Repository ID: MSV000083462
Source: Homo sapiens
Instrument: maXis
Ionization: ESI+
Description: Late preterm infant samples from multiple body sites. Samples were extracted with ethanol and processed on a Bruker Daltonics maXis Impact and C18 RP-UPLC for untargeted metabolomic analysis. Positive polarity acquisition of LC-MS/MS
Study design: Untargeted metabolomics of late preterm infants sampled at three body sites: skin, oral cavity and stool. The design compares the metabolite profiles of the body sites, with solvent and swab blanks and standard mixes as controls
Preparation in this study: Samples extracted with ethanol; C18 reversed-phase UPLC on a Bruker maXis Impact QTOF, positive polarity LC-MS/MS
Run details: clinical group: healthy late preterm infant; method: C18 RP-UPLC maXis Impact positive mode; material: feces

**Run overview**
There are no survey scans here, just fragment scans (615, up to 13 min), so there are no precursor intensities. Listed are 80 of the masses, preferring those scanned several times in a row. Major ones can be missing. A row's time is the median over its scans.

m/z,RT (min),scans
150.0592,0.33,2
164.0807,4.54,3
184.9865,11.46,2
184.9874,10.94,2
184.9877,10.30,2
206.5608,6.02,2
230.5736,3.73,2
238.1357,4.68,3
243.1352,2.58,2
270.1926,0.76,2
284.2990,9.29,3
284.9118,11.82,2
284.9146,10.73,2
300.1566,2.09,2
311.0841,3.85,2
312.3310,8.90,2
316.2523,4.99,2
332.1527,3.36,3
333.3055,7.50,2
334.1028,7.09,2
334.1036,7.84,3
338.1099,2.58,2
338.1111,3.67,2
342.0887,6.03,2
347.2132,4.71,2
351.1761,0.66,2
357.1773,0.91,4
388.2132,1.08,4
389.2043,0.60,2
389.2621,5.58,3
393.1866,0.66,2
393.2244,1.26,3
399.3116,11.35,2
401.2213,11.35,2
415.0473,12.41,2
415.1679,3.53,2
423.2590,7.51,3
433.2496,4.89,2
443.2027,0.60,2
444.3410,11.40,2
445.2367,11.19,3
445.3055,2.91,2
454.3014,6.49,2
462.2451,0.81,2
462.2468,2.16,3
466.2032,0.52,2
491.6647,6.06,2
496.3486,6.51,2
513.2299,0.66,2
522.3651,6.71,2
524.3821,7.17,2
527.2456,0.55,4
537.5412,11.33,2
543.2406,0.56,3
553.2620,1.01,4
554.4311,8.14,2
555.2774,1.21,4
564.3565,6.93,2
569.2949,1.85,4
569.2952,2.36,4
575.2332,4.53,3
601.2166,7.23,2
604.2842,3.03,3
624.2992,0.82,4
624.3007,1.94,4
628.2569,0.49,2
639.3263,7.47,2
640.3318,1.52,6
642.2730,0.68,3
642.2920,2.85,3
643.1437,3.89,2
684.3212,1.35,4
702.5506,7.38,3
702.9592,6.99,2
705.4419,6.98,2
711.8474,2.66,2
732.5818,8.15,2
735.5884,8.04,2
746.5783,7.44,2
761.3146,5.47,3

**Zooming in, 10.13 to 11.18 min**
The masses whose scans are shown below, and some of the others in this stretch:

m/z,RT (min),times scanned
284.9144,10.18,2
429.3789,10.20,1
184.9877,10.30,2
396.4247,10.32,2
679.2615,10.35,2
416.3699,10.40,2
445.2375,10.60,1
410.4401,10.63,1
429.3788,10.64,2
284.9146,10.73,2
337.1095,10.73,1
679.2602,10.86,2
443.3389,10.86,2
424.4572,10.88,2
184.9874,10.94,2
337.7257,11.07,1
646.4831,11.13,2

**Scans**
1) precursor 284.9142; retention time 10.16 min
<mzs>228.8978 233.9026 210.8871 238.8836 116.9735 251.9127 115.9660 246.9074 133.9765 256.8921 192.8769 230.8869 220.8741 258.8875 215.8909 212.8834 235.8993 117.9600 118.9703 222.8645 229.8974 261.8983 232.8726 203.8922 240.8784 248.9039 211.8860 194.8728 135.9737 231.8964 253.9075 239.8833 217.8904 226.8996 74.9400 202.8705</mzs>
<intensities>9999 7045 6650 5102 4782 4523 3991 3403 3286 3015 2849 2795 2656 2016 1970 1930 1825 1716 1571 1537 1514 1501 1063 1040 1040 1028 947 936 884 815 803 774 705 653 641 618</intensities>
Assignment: Likely inorganic or metal-containing ion. Confidence 0.80.

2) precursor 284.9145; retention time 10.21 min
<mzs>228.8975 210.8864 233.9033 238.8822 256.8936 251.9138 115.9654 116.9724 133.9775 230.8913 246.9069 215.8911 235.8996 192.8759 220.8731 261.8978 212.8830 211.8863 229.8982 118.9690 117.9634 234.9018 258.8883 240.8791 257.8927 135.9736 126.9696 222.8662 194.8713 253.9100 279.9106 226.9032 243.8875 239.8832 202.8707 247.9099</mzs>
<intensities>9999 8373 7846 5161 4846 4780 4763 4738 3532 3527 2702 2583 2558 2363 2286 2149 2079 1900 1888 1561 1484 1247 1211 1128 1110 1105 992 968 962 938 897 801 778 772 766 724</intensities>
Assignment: Likely inorganic or metal-containing ion. Confidence 0.80.

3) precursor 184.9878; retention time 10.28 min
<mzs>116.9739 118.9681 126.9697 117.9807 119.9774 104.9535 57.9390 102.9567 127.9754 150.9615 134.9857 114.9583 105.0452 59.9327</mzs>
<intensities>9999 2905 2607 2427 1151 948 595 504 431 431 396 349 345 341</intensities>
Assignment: Likely inorganic or metal-containing ion. Confidence 0.80.

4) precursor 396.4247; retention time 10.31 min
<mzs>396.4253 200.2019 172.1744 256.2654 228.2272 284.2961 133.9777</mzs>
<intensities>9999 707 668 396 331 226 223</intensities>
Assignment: Tentative composition C26H54NO+. Confidence 0.63.
Annotated peaks: 396.4253 precursor | 284.2961 C18H38NO+ | 256.2654 C16H34NO+ | 200.2019 C12H26NO+
Chance of each structure for C26H53NO [M+H]+: N-hexadecyldecanamide, CCCCCCCCCCCCCCCCNC(=O)CCCCCCCCC 0.11 | N-octyloctadecanamide, CCCCCCCCCCCCCCCCCC(=O)NCCCCCCCC 0.05 | something else 0.84

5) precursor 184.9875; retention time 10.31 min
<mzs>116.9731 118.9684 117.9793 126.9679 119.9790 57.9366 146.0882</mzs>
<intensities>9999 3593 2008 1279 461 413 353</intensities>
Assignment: Likely inorganic or metal-containing ion. Confidence 0.80.

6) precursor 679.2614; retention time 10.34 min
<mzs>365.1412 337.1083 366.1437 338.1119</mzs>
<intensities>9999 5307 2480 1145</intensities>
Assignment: Formula candidates: C33H43O15+, score 0.49. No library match.

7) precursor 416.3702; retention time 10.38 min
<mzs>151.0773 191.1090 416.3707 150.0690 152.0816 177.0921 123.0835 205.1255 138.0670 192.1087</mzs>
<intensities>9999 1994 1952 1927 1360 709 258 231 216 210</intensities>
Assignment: Formula candidates: C24H50NO4+, score 0.16. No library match.

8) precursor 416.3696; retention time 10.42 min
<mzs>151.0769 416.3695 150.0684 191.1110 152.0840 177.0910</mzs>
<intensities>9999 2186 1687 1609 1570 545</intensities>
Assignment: Formula candidates: C24H50NO4+, score 0.13. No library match.

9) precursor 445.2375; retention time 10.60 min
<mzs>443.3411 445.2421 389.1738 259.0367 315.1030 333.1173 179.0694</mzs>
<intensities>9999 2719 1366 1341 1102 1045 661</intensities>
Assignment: Tentative composition C20H39NaO7P+. A better scan would help confirm this. Much of the strong signal is not assigned to this ion.

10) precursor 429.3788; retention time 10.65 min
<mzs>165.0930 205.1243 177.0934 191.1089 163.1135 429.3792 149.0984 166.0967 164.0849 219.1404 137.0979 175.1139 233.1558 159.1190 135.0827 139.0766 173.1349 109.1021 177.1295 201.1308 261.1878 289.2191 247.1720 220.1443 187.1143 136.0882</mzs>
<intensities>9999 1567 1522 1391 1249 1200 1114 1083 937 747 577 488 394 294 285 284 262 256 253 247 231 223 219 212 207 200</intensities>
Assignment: Tentative composition C29H49O2+. Confidence 0.69.
Annotated peaks: 219.1404 C14H19O2+ | 205.1243 C13H17O2+ | 191.1089 C12H15O2+ | 177.0934 C11H13O2+ | 175.1139 C12H15O+ | 165.0930 C10H13O2+ | 163.1135 C11H15O+ | 137.0979 C9H13O+
Chance of each structure for C29H48O2 [M+H]+: C=C(C)CCCC(C)CCCC(C)CCCC1(C)CCc2c(C)c(O)c(C)c(C)c2O1 0.24 | something else 0.76

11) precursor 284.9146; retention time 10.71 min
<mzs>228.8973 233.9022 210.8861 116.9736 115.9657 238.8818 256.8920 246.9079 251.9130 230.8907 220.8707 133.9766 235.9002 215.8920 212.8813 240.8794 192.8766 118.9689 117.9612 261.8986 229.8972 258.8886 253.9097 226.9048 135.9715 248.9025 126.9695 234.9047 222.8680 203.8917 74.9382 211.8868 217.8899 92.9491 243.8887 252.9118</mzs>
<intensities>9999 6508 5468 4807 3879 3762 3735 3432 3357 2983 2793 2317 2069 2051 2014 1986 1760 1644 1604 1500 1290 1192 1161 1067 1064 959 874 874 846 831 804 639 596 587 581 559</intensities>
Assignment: Likely inorganic or metal-containing ion. Confidence 0.80.

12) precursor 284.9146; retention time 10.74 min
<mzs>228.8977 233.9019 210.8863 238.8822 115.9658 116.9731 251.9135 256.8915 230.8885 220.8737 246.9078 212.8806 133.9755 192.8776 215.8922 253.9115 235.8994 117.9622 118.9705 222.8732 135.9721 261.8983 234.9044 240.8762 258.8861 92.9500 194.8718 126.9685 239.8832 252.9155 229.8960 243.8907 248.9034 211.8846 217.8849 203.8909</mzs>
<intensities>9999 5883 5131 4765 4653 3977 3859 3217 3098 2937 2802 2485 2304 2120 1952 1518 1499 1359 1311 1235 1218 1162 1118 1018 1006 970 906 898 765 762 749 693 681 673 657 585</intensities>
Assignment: Likely inorganic or metal-containing ion. Confidence 0.80.

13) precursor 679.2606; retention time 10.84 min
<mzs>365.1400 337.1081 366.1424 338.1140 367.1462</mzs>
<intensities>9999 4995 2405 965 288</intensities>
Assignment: Formula candidates: C33H43O15+, score 0.42. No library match.

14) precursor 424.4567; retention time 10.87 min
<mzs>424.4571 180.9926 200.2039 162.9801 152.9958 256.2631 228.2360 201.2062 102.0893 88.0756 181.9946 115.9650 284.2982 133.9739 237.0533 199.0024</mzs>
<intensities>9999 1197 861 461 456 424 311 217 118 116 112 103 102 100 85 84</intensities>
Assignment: Tentative composition C28H58NO+. A better scan would help confirm this.

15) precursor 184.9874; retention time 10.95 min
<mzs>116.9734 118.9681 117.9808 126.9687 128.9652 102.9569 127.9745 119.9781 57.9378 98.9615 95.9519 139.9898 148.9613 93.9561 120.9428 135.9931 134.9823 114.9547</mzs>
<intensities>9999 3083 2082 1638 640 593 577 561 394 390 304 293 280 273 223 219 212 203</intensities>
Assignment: Likely inorganic or metal-containing ion. Confidence 0.80.

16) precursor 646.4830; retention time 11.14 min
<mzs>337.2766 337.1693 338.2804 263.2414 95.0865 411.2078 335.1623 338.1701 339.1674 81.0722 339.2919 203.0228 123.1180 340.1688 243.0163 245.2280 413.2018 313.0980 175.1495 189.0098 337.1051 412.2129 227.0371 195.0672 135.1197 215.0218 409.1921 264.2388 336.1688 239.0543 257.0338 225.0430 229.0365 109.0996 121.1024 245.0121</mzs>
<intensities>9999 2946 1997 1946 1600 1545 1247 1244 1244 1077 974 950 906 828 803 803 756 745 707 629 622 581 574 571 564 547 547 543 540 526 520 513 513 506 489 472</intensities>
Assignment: A weak lead: PA O-32:3, C35H65O7P, [M+NH4]+. A better scan would help confirm this. Confidence 0.69.
Annotated peaks: 339.2919 C21H39O3+ | 337.2766 C21H37O3+ | 245.2280 C18H29+ | 195.0672 C10H11O4+ | 175.1495 C13H19+ | 123.1180 C9H15+ | 121.1024 C9H13+ | 109.0996 C8H13+ | 95.0865 C7H11+

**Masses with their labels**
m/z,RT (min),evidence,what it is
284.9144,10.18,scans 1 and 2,probably an inorganic or metal-containing ion
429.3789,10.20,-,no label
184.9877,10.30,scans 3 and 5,probably an inorganic or metal-containing ion
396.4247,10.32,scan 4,tentatively C26H54NO+
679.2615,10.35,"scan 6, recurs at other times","no label (perhaps background, or a peak's tail)"
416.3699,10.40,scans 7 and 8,no label
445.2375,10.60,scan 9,tentatively C20H39NaO7P+ (the spectrum may be mixed)
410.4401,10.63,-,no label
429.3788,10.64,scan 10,tentatively C29H49O2+
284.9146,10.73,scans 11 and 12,probably an inorganic or metal-containing ion
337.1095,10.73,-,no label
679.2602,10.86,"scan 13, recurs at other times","no label (perhaps background, or a peak's tail)"
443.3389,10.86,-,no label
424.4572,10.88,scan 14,tentatively C28H58NO+
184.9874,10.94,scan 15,probably an inorganic or metal-containing ion
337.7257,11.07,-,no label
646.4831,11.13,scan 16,"tentatively PA O-32:3, C35H65O7P [M+NH4]+"